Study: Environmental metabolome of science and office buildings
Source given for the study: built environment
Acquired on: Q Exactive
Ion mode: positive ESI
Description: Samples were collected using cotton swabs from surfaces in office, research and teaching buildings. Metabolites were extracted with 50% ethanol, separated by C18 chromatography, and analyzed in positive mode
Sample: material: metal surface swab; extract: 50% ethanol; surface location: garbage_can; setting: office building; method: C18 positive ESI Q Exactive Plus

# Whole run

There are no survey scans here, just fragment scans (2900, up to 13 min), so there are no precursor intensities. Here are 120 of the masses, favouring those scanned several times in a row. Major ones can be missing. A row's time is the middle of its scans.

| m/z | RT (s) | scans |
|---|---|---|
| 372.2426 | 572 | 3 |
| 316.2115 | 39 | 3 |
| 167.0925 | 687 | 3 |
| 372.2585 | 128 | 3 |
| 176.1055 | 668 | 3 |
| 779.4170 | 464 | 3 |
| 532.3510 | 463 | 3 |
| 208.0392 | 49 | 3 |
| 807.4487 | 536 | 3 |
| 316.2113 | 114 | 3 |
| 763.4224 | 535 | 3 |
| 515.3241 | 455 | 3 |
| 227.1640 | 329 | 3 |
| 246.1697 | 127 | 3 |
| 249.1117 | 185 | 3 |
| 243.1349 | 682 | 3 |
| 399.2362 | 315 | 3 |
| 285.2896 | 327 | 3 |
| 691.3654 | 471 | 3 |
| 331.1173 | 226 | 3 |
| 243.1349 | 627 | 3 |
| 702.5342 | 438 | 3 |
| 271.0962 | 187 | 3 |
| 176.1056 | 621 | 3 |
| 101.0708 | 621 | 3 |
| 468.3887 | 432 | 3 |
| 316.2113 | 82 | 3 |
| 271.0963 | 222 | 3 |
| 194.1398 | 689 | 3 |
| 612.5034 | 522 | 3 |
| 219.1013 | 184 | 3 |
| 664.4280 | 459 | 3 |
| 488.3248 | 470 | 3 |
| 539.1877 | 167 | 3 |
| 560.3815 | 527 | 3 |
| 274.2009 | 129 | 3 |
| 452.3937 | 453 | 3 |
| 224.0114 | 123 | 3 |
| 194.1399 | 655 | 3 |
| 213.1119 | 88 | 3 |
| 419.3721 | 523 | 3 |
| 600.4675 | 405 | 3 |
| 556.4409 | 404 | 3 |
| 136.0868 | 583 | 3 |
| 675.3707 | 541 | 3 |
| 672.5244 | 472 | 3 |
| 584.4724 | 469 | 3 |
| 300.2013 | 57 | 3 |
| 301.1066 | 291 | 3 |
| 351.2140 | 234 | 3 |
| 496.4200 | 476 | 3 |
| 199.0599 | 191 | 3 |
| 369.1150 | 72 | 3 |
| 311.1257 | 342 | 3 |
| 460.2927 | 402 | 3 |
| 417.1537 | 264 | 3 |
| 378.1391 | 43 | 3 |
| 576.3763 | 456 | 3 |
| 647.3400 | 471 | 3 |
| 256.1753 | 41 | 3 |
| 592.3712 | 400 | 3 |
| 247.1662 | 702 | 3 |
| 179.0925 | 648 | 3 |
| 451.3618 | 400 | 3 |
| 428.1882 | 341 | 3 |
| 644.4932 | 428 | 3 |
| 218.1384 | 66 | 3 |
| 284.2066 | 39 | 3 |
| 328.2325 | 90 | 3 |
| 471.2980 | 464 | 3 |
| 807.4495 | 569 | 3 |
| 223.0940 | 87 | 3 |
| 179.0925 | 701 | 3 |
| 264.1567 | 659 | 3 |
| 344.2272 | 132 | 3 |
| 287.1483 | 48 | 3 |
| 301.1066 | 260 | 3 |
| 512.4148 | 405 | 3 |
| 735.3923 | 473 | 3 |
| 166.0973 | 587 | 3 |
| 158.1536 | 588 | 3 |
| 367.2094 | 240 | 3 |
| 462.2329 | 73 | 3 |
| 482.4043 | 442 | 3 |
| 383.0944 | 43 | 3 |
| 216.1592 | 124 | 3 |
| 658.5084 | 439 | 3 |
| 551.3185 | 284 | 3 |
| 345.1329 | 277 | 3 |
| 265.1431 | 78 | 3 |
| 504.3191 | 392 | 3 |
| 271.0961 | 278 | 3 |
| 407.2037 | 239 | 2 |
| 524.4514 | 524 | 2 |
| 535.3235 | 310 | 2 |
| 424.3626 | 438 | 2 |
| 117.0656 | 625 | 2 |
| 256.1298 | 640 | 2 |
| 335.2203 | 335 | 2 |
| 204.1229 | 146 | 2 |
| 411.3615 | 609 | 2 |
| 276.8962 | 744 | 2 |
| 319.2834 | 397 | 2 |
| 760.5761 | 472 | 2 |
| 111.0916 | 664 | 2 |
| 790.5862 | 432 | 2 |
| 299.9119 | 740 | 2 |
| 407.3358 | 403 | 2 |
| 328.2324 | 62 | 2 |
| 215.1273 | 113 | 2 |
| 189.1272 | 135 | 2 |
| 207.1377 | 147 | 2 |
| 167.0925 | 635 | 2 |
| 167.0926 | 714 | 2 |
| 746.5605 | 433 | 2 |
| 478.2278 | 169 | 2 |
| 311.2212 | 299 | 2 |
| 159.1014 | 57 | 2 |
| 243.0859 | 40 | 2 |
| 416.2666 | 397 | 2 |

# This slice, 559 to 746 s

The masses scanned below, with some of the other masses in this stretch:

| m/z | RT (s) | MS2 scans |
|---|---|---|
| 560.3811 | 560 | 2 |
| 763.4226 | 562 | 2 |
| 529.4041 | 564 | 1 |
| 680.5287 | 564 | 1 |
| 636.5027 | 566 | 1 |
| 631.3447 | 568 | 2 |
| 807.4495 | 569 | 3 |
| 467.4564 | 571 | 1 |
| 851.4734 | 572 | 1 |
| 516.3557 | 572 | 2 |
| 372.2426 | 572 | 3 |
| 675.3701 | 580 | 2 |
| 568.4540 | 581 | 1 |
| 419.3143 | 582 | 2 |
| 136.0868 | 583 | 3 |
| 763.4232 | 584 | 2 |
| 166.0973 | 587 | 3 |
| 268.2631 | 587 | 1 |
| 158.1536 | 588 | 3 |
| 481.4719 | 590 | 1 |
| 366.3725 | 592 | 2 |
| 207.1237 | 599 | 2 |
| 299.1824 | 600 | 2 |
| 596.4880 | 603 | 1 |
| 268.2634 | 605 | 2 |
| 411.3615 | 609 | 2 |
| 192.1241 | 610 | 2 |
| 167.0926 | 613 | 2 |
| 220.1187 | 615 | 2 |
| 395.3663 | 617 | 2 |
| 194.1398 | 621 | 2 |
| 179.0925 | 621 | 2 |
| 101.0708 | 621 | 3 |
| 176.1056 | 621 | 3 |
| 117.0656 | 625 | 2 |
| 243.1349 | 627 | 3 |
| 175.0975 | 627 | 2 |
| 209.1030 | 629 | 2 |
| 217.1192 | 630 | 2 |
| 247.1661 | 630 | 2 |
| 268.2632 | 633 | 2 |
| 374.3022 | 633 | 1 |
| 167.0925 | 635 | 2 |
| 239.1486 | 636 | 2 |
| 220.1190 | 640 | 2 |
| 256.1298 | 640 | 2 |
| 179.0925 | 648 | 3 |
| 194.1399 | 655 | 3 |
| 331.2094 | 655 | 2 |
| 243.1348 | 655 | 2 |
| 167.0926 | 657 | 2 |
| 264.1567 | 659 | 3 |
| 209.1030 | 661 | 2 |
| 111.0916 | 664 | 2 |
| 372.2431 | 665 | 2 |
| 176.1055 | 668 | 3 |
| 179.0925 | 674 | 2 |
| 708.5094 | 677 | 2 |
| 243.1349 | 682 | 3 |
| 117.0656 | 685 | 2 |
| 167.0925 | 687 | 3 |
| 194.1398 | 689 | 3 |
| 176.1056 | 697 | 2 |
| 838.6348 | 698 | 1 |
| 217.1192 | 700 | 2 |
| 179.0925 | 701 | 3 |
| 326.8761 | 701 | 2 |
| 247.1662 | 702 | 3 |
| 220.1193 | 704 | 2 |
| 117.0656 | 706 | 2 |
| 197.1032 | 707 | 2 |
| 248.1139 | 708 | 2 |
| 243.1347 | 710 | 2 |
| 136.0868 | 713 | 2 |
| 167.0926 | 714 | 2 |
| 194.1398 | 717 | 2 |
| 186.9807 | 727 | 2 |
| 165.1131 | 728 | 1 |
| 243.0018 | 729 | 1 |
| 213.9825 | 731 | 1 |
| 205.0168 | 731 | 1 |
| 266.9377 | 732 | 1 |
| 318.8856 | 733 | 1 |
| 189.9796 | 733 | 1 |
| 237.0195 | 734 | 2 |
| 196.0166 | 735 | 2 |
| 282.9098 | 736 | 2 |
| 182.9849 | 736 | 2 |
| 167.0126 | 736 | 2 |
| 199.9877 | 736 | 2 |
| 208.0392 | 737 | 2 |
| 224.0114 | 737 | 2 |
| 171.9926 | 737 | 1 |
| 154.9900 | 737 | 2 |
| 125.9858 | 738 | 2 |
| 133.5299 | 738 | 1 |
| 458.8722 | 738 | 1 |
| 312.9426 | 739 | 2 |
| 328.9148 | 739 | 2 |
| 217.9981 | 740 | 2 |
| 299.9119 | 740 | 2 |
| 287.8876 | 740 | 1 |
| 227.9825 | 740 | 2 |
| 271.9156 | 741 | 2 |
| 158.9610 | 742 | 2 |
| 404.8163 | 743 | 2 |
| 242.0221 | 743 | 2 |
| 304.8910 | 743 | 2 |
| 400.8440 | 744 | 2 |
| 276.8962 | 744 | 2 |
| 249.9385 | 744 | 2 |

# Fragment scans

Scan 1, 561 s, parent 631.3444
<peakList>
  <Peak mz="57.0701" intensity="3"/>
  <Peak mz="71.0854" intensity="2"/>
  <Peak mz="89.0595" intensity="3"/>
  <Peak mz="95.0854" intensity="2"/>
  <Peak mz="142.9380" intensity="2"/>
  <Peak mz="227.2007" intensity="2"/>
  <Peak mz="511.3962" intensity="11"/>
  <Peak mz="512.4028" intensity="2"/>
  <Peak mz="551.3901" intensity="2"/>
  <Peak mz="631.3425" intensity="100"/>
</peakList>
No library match. No confident formula. By mass alone: 95.0854 C7H11+, 89.0595 C4H9O2+, 71.0854 C5H11+, 57.0701 C4H9+. Often a marker: 89.0595 (polyethylene glycol unit); isomers are possible.

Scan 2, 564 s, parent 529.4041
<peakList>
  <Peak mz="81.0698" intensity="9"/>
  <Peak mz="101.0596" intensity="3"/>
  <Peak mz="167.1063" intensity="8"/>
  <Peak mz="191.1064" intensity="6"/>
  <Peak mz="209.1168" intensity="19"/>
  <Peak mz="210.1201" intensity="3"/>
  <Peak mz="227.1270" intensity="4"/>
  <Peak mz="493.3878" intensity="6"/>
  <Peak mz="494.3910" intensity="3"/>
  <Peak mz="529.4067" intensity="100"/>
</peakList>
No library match. No confident formula. By mass alone: 101.0596 C5H9O2+, 81.0698 C6H9+.

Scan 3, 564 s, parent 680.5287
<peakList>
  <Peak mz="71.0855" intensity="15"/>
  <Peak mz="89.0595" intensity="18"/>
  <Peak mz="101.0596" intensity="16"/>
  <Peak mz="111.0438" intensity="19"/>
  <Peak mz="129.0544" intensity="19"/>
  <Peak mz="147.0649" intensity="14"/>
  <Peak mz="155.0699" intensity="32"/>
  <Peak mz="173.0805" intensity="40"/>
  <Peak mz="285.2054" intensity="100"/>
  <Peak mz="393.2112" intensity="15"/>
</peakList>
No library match. Formula candidates: C36H74NO10+, score 0.32. By mass alone: 173.0805 C8H13O4+, 155.0699 C8H11O3+, 147.0649 C6H11O4+, 129.0544 C6H9O3+, 111.0438 C6H7O2+, 101.0596 C5H9O2+, 89.0595 C4H9O2+, 71.0855 C5H11+. Often a marker: 89.0595 (polyethylene glycol unit); isomers are possible.

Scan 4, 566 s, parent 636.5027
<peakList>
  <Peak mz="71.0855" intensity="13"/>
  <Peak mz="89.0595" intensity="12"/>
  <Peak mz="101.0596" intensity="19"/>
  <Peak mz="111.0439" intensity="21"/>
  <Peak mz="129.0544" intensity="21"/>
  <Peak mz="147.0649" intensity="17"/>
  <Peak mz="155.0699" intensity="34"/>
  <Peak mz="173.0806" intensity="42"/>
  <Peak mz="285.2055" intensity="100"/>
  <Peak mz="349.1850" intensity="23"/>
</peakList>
Best ion formula, uncertain: C34H70NO9+. This ion alone may not settle the call. Estimated probability 0.65.
Annotated peaks: 349.1850 = C16H29O8+ | 285.2055 = C16H29O4+ | 173.0806 = C8H13O4+ | 155.0699 = C8H11O3+ | 147.0649 = C6H11O4+ | 129.0544 = C6H9O3+ | 111.0439 = C6H7O2+ | 101.0596 = C5H9O2+ | 71.0855 = C5H11+

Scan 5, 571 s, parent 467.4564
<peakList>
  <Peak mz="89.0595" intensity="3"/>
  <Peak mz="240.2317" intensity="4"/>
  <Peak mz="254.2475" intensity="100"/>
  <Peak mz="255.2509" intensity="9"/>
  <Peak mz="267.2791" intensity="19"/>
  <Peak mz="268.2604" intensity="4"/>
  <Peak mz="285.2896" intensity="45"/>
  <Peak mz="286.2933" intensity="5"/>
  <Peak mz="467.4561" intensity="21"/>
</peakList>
Likely formula C29H58N2O2 ([M+H]+, ion C29H59N2O2+). Estimated probability 0.92. Class: Fatty Acyls.
Annotated peaks: 467.4561 = C29H59N2O2+ (precursor) | 285.2896 = C17H37N2O+ (loss of C12H22O) | 267.2791 = C17H35N2+ | 254.2475 = C16H32NO+
Candidates for C29H58N2O2 [M+H]+, with the chance of each: CCCCCCCCCCCC(=O)N(C)CCCN(C)C(=O)CCCCCCCCCCC (in silico): 21% | something else: 79%

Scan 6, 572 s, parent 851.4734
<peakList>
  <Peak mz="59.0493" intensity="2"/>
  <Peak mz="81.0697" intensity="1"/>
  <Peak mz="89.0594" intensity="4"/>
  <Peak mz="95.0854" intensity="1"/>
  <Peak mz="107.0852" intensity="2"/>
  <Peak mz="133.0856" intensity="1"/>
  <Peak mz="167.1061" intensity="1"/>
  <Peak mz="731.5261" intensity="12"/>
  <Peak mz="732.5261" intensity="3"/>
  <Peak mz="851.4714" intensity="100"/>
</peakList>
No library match. No confident formula. By mass alone: 133.0856 C6H13O3+, 107.0852 C8H11+, 95.0854 C7H11+, 89.0594 C4H9O2+, 81.0697 C6H9+, 59.0493 C3H7O+. Often a marker: 89.0594 (polyethylene glycol unit); isomers are possible.

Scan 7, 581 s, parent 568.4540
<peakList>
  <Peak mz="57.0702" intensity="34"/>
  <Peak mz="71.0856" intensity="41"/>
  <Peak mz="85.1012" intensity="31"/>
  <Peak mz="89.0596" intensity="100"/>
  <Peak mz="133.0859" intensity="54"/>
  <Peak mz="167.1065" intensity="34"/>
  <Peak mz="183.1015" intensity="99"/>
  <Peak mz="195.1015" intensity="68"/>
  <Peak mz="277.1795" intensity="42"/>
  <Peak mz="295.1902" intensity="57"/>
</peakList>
Best ion formula, uncertain: C33H62NO6+. This ion alone may not settle the call. Estimated probability 0.69.
Annotated peaks: 295.1902 = C17H27O4+ | 277.1795 = C17H25O3+ | 195.1015 = C11H15O3+ | 183.1015 = C10H15O3+ | 167.1065 = C10H15O2+ | 85.1012 = C6H13+ | 71.0856 = C5H11+ | 57.0702 = C4H9+

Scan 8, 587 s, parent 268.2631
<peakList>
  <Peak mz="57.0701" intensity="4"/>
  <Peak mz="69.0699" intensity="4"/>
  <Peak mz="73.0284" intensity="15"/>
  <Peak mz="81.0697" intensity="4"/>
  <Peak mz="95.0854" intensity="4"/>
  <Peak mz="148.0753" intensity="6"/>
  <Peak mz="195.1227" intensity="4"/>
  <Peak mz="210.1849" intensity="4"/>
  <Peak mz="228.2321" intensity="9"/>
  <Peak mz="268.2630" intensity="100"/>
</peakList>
Best ion formula, uncertain: C17H34NO+. Estimated probability 0.87.
Annotated peaks: 268.2630 = C17H34NO+ (precursor) | 228.2321 = C14H30NO+ (loss of C3H4) | 210.1849 = C13H24NO+ (loss of C4H10) | 95.0854 = C7H11+ (loss of C10H23NO) | 81.0697 = C6H9+ (loss of C11H25NO) | 69.0699 = C5H9+ (loss of C12H25NO) | 57.0701 = C4H9+

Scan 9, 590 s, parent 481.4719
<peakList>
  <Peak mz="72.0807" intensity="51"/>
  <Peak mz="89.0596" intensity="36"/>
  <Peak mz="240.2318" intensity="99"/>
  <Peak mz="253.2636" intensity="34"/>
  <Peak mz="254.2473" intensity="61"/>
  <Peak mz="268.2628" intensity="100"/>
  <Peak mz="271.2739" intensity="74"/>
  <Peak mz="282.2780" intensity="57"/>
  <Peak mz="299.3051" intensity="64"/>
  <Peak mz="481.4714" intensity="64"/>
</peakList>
Likely formula C30H60N2O2 ([M+H]+, ion C30H61N2O2+). Estimated probability 0.96. Class: Fatty Acyls.
Annotated peaks: 481.4714 = C30H61N2O2+ (precursor) | 299.3051 = C18H39N2O+ (loss of C12H22O) | 282.2780 = C18H36NO+ (loss of C12H25NO) | 271.2739 = C16H35N2O+ | 268.2628 = C17H34NO+ | 254.2473 = C16H32NO+ | 253.2636 = C16H33N2+ | 240.2318 = C15H30NO+ | 72.0807 = C4H10N+

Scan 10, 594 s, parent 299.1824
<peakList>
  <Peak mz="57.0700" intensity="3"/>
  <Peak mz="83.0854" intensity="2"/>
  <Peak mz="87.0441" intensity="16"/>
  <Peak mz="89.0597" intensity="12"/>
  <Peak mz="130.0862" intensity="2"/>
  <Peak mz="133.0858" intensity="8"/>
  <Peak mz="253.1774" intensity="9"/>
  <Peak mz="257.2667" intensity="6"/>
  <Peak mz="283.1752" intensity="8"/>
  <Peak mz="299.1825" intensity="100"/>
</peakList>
Likely formula C14H28O5 ([M+Na]+, ion C14H28NaO5+). This ion alone may not settle the call. Estimated probability 0.90.
Annotated peaks: 299.1825 = C14H28NaO5+ (precursor) | 253.1774 = C13H26NaO3+ (loss of CH2O2) | 133.0858 = C6H13O3+ (loss of C8H15NaO2) | 89.0597 = C4H9O2+ | 87.0441 = C4H7O2+ | 83.0854 = C6H11+ | 57.0700 = C4H9+

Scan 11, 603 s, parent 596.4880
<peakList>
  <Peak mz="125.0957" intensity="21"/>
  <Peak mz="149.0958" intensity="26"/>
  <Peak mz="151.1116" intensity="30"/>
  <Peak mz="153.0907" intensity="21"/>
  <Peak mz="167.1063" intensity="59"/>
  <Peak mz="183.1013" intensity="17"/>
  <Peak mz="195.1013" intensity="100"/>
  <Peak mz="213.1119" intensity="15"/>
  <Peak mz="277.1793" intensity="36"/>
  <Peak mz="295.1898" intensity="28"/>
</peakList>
Likely formula C35H62O6 ([M+NH4]+, ion C35H66NO6+). Estimated probability 0.94.
Annotated peaks: 295.1898 = C17H27O4+ | 277.1793 = C17H25O3+ | 213.1119 = C11H17O4+ | 195.1013 = C11H15O3+ | 183.1013 = C10H15O3+ | 167.1063 = C10H15O2+ | 153.0907 = C9H13O2+ | 151.1116 = C10H15O+ | 149.0958 = C10H13O+ | 125.0957 = C8H13O+

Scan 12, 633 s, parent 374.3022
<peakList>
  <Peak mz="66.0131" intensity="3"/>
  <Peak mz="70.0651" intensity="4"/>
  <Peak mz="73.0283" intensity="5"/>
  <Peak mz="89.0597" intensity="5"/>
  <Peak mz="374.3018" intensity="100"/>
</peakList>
The ion is C22H41NNaO2+. This ion alone may not settle the call. Estimated probability 0.98.
Annotated peaks: 374.3018 = C22H41NNaO2+ (precursor) | 73.0283 = C3H5O2+ | 70.0651 = C4H8N+

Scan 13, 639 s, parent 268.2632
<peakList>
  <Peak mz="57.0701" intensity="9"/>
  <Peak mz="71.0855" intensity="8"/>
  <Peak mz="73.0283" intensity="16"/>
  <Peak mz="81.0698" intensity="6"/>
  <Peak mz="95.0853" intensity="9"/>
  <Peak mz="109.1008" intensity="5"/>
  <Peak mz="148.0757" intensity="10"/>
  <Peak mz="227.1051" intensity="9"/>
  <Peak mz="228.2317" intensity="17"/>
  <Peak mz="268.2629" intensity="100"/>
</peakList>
Best ion formula, uncertain: C17H34NO+. Estimated probability 0.87.
Annotated peaks: 268.2629 = C17H34NO+ (precursor) | 228.2317 = C14H30NO+ (loss of C3H4) | 109.1008 = C8H13+ (loss of C9H21NO) | 95.0853 = C7H11+ (loss of C10H23NO) | 81.0698 = C6H9+ (loss of C11H25NO) | 71.0855 = C5H11+ (loss of C12H23NO) | 57.0701 = C4H9+

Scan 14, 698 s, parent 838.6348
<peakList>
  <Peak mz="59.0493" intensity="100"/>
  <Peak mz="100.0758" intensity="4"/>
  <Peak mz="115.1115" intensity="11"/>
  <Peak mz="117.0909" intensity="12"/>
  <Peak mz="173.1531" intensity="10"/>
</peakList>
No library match. No confident formula. By mass alone: 173.1531 C10H21O2+, 117.0909 C6H13O2+, 115.1115 C7H15O+, 59.0493 C3H7O+.

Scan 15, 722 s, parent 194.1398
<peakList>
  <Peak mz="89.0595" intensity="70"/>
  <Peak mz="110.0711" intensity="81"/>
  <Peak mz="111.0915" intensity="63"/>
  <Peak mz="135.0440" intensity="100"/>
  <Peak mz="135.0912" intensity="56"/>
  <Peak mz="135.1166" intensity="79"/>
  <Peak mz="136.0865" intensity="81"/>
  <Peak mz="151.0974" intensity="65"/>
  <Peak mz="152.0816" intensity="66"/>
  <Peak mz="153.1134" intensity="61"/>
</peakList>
Best ion formula, uncertain: C9H16N5+. Estimated probability 0.56.
Annotated peaks: 153.1134 = C7H13N4+ (loss of C2H3N) | 151.0974 = C7H11N4+ (loss of C2H5N) | 136.0865 = C7H10N3+ (loss of C2H6N2) | 135.0912 = C8H11N2+ (loss of CH5N3) | 111.0915 = C6H11N2+ (loss of C3H5N3) | 110.0711 = C5H8N3+ (loss of C4H8N2)

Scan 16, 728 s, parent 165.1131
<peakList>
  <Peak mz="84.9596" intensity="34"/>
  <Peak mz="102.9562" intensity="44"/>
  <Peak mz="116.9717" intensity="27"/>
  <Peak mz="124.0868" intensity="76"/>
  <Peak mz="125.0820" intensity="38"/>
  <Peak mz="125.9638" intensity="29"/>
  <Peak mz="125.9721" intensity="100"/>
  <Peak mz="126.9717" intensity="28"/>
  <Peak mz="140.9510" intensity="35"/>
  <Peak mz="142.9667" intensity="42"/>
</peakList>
The ion is C8H13N4+. A better scan would help confirm this. Some main peaks are unassigned, so the spectrum may be mixed.

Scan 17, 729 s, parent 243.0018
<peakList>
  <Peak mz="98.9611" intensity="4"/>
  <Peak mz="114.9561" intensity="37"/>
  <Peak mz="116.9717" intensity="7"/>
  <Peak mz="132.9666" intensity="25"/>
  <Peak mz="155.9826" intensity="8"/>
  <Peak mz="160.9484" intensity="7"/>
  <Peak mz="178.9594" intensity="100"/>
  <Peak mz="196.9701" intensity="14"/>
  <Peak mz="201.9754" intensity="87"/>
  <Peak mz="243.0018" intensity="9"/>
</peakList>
Reads as inorganic or metal-containing ion. Estimated probability 0.80.

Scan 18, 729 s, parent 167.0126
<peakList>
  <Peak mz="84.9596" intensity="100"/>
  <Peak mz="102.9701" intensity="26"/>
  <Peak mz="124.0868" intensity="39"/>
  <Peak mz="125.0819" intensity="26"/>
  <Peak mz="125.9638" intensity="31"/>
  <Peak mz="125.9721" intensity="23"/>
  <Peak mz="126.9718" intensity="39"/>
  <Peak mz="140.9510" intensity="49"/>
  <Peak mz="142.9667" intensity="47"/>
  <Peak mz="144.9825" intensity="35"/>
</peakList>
Reads as inorganic or metal-containing ion. Estimated probability 0.80.

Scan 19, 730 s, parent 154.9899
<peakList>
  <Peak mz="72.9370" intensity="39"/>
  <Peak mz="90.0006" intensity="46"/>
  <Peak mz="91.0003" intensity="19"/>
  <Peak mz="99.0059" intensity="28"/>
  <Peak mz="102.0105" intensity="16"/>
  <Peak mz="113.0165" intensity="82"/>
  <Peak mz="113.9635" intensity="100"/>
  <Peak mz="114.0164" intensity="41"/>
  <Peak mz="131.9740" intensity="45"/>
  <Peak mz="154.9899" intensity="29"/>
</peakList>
Likely iron adduct ion: FeC4H7N2O+. Estimated probability 0.91.

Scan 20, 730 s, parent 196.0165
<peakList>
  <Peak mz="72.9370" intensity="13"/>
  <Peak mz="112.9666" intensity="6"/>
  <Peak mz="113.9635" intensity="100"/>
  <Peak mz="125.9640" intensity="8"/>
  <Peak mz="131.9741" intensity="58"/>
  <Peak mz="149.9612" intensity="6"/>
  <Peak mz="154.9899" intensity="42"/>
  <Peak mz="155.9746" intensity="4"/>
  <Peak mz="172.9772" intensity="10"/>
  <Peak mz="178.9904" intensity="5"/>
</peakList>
Reads as inorganic or metal-containing ion. Estimated probability 0.80.

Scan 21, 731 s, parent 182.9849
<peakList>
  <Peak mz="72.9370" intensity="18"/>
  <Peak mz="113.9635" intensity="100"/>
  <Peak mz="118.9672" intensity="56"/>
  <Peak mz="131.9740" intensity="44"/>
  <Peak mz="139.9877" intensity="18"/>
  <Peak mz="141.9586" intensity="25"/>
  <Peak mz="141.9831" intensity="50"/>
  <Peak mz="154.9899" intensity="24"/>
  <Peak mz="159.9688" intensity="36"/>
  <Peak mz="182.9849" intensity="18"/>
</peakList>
Likely iron adduct ion: FeC5H7N2O2+. Estimated probability 0.93.

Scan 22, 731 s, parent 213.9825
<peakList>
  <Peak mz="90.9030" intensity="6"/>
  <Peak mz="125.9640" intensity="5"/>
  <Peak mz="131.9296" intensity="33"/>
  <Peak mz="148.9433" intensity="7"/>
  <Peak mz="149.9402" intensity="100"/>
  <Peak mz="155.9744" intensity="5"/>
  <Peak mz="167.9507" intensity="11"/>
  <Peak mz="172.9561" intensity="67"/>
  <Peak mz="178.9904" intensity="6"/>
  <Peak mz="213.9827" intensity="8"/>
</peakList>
Reads as inorganic or metal-containing ion. Estimated probability 0.80.

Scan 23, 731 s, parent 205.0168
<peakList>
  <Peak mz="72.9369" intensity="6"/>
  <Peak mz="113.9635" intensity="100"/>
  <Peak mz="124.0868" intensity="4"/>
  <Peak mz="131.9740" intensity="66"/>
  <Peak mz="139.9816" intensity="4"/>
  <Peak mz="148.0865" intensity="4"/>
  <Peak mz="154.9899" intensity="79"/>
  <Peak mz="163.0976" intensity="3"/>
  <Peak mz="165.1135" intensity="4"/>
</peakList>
Likely iron adduct ion: FeC7H9N4+. Estimated probability 0.87.

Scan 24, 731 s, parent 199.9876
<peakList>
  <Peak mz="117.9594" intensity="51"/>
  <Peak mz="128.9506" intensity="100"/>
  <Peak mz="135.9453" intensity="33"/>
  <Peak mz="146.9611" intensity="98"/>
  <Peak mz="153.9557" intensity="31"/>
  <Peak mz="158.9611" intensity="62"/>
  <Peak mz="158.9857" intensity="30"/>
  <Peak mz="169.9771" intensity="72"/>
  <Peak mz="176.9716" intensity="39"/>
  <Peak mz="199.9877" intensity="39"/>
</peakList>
Likely iron adduct ion: FeC5H8N2O3+. Estimated probability 0.93.

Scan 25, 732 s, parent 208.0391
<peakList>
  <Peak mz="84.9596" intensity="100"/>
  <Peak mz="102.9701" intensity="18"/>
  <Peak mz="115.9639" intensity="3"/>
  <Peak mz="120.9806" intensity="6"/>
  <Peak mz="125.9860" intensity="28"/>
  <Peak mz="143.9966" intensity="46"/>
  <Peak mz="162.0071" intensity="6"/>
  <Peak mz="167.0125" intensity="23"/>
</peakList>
Likely calcium adduct ion: CaC7H10N3O2+. Estimated probability 0.80.

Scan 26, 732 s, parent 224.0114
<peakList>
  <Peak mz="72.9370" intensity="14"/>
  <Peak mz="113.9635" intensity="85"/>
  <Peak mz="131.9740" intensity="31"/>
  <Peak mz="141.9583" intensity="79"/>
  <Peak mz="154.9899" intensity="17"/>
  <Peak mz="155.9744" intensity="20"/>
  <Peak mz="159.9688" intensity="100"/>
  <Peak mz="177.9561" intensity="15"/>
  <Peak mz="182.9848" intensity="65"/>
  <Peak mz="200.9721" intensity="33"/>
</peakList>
Reads as inorganic or metal-containing ion. Estimated probability 0.80.

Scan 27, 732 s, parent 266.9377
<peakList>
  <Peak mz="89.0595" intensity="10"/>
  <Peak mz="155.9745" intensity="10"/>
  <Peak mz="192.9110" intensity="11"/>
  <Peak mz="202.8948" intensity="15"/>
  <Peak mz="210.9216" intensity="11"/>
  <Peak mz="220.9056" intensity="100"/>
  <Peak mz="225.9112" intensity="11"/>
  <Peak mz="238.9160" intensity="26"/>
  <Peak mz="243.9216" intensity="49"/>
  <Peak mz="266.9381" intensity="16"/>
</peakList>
Reads as inorganic or metal-containing ion. Estimated probability 0.80.

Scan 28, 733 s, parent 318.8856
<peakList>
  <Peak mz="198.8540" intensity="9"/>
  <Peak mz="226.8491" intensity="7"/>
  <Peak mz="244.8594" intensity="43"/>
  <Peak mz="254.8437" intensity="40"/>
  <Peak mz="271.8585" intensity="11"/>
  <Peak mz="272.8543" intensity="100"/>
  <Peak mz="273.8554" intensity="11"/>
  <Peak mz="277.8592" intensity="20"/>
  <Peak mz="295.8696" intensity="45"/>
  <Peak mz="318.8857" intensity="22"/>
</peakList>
Reads as inorganic or metal-containing ion. Estimated probability 0.80.

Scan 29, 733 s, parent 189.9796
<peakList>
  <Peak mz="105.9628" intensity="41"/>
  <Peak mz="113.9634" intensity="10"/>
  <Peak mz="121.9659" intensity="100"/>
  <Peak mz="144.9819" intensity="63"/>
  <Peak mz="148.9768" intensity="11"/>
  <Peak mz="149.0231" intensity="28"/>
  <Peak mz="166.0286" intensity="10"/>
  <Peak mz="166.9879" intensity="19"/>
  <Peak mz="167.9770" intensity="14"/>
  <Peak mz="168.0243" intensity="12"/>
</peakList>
Reads as inorganic or metal-containing ion. Estimated probability 0.80.

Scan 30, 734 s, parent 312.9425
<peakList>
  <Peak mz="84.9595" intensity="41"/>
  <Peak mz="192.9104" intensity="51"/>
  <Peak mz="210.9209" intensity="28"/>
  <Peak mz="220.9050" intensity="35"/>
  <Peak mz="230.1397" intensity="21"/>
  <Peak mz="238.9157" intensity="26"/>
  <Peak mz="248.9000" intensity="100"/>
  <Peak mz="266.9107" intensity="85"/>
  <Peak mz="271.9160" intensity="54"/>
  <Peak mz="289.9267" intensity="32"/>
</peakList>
Reads as inorganic or metal-containing ion. Estimated probability 0.80.

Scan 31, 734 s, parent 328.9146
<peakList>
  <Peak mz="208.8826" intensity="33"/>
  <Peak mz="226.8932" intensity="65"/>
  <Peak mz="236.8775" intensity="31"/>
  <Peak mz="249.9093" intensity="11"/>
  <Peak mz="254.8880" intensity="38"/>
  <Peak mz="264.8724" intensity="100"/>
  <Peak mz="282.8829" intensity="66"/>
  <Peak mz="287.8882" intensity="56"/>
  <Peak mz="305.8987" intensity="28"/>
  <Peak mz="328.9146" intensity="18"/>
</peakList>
Reads as inorganic or metal-containing ion. Estimated probability 0.80.

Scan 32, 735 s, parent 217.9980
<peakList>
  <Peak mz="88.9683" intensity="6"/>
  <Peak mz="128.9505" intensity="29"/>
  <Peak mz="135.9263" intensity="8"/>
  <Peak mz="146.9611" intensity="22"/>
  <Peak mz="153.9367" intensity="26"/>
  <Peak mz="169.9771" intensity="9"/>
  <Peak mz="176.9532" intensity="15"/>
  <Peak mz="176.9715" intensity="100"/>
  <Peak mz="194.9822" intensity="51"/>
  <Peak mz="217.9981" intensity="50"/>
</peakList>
Reads as inorganic or metal-containing ion. Estimated probability 0.80.

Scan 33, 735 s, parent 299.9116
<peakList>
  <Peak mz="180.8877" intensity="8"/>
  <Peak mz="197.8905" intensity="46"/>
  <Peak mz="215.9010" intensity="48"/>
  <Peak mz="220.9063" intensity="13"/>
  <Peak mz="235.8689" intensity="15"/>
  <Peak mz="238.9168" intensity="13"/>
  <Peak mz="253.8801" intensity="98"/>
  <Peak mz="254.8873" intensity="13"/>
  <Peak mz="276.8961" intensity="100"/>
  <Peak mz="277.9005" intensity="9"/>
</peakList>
Reads as inorganic or metal-containing ion. Estimated probability 0.80.

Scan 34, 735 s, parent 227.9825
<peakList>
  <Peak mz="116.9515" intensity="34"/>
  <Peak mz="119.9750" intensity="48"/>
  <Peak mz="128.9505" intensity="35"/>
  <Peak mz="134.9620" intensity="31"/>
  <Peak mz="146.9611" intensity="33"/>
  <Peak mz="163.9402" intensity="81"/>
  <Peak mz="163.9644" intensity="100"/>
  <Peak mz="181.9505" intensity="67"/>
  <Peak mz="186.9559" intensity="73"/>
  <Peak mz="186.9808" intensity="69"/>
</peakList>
Reads as inorganic or metal-containing ion. Estimated probability 0.80.

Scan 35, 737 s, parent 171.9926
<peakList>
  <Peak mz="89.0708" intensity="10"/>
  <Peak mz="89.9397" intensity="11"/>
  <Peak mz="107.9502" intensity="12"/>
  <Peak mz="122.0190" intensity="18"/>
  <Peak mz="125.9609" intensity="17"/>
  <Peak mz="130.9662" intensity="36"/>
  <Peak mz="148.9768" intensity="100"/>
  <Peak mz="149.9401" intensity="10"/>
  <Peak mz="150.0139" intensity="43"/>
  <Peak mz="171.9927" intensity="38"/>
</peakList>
Reads as inorganic or metal-containing ion. Estimated probability 0.80.

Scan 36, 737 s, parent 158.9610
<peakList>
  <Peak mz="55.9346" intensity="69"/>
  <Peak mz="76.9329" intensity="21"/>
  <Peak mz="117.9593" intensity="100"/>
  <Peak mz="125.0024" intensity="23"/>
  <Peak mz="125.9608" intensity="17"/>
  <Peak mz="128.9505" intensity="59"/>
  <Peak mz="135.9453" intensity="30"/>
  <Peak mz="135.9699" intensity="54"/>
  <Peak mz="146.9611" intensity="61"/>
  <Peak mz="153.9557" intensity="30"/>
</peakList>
Reads as inorganic or metal-containing ion. Estimated probability 0.80.

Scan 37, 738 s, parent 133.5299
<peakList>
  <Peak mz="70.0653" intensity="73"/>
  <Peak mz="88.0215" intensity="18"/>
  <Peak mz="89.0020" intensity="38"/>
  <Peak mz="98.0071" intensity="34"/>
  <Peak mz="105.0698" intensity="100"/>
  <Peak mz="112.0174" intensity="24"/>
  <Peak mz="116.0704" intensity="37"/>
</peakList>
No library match. No confident formula.

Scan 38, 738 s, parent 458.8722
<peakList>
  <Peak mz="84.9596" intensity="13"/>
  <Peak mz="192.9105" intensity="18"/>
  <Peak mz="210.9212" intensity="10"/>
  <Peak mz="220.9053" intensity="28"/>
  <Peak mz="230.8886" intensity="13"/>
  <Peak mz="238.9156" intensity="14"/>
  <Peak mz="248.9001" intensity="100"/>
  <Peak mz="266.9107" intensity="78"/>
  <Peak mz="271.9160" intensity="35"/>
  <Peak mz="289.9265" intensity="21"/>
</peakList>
Reads as inorganic or metal-containing ion. Estimated probability 0.80.

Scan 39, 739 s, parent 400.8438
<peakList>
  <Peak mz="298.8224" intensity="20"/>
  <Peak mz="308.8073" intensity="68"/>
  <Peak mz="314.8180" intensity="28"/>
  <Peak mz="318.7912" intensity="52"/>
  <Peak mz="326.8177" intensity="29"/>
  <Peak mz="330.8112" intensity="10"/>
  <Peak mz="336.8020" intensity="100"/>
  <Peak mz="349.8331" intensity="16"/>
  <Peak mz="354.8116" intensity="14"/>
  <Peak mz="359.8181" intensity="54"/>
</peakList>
Reads as inorganic or metal-containing ion. Estimated probability 0.80.

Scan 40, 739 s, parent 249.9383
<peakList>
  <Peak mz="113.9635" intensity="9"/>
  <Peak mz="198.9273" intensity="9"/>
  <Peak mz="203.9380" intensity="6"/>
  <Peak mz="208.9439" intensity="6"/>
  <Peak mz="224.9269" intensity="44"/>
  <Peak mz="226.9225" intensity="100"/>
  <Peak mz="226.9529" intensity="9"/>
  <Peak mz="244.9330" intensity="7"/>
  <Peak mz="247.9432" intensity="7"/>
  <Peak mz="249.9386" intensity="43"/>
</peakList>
Reads as inorganic or metal-containing ion. Estimated probability 0.80.

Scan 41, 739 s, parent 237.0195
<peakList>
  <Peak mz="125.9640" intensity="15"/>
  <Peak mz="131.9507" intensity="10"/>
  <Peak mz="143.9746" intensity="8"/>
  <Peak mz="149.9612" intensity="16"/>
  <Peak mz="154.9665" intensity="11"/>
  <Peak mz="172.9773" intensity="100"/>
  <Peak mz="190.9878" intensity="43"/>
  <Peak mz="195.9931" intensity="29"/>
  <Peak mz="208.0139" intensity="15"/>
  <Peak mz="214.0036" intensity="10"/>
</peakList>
Reads as inorganic or metal-containing ion. A better scan would help confirm this. Estimated probability 0.78.

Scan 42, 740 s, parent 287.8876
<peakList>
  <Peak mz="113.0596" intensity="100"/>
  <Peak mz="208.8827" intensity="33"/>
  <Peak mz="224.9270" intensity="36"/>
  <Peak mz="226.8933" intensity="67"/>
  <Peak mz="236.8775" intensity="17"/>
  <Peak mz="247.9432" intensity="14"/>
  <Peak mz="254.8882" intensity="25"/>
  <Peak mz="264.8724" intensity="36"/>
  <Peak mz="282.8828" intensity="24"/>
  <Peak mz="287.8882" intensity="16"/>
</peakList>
Reads as inorganic or metal-containing ion. Estimated probability 0.80.

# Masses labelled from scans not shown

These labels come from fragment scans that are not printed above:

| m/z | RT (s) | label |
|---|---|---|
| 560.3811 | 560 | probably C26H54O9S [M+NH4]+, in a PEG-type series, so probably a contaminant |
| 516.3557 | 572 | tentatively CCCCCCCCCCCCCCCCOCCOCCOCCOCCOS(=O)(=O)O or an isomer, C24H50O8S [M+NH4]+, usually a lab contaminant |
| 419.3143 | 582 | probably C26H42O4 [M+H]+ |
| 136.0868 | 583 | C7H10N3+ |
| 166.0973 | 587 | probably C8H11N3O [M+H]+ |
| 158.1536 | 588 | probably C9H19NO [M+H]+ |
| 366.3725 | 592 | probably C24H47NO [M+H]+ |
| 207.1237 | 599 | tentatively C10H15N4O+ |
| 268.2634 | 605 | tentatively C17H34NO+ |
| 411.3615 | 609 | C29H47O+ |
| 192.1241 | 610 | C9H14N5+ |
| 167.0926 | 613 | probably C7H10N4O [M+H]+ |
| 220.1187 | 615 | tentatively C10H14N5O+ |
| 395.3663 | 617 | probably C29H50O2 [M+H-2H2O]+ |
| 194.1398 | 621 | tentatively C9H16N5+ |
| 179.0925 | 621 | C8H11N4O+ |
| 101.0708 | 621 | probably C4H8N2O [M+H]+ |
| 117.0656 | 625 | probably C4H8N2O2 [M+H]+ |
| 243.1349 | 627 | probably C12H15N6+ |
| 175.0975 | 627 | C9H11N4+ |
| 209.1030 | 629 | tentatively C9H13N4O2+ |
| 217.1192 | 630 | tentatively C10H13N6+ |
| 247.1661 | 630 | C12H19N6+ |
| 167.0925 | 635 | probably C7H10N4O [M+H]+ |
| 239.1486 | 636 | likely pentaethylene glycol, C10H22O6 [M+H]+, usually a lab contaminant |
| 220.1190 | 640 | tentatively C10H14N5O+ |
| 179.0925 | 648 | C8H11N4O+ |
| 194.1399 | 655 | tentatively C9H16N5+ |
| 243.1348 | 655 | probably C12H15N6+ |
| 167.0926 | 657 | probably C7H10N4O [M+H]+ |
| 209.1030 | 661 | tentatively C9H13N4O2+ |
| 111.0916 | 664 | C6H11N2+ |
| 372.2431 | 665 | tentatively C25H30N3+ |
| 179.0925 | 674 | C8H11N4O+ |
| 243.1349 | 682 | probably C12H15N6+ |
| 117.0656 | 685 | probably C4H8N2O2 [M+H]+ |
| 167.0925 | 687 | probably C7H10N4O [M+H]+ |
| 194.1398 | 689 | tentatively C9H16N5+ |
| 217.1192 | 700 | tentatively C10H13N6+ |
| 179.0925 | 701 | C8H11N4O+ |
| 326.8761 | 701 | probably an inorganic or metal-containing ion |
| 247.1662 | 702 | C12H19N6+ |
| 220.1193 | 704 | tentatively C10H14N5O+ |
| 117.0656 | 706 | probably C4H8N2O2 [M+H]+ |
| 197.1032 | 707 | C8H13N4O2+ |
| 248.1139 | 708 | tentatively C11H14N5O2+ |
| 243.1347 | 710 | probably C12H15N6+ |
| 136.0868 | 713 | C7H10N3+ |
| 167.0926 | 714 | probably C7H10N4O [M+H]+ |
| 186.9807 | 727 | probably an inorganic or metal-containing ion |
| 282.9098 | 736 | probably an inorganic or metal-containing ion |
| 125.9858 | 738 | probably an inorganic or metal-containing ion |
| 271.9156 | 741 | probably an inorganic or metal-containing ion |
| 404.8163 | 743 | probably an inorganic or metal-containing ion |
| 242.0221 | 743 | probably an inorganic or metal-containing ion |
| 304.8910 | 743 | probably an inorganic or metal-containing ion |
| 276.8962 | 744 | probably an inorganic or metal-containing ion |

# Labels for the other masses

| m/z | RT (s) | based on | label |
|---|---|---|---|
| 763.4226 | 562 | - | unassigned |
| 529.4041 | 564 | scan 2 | unassigned |
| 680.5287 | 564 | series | likely an ethoxylated polymer, in a series with steps of C2H4O |
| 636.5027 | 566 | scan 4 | tentatively C34H70NO9+, in a PEG-type series, so probably a contaminant |
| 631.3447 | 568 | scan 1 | unassigned |
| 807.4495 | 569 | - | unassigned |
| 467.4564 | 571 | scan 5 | probably C29H58N2O2 [M+H]+ |
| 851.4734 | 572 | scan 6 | unassigned |
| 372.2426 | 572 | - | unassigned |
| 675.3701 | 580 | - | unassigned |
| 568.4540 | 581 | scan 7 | tentatively C33H62NO6+ |
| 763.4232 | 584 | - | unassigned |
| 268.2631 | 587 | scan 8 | tentatively C17H34NO+ |
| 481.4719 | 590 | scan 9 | probably C30H60N2O2 [M+H]+ |
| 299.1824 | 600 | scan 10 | probably C14H28O5 [M+Na]+ |
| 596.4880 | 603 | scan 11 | probably C35H62O6 [M+NH4]+ |
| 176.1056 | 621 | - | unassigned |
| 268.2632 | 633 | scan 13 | tentatively C17H34NO+ |
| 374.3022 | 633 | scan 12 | probably C22H41NNaO2+ |
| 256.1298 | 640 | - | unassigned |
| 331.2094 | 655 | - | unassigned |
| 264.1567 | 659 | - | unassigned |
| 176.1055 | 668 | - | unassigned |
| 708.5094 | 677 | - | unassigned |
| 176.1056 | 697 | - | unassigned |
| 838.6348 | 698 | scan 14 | unassigned |
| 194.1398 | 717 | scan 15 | tentatively C9H16N5+ |
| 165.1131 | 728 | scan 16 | probably C8H13N4+ (the spectrum may be mixed) |
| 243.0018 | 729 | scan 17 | probably an inorganic or metal-containing ion |
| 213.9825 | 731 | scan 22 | probably an inorganic or metal-containing ion |
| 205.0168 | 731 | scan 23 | probably an iron adduct ion |
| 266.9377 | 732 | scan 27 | probably an inorganic or metal-containing ion |
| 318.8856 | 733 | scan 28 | probably an inorganic or metal-containing ion |
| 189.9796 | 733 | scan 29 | probably an inorganic or metal-containing ion |
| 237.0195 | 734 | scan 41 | probably an inorganic or metal-containing ion |
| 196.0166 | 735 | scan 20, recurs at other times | probably an inorganic or metal-containing ion (perhaps background, or a peak's tail) |
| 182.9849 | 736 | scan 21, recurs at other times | probably an iron adduct ion (perhaps background, or a peak's tail) |
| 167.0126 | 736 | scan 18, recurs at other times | probably an inorganic or metal-containing ion (perhaps background, or a peak's tail) |
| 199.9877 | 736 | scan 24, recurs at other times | probably an iron adduct ion (perhaps background, or a peak's tail) |
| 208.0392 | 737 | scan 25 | probably a calcium adduct ion |
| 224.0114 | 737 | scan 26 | probably an inorganic or metal-containing ion |
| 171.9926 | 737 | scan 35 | probably an inorganic or metal-containing ion |
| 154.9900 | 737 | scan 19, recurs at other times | probably an iron adduct ion (perhaps background, or a peak's tail) |
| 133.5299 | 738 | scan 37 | unassigned |
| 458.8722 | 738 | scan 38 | probably an inorganic or metal-containing ion |
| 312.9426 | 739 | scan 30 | probably an inorganic or metal-containing ion |
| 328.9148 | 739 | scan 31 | probably an inorganic or metal-containing ion |
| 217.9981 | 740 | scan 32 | probably an inorganic or metal-containing ion |
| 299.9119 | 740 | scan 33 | probably an inorganic or metal-containing ion |
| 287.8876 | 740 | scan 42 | probably an inorganic or metal-containing ion |
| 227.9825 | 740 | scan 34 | probably an inorganic or metal-containing ion |
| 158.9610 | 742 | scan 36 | probably an inorganic or metal-containing ion |
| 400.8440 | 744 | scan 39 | probably an inorganic or metal-containing ion |
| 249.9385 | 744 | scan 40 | probably an inorganic or metal-containing ion |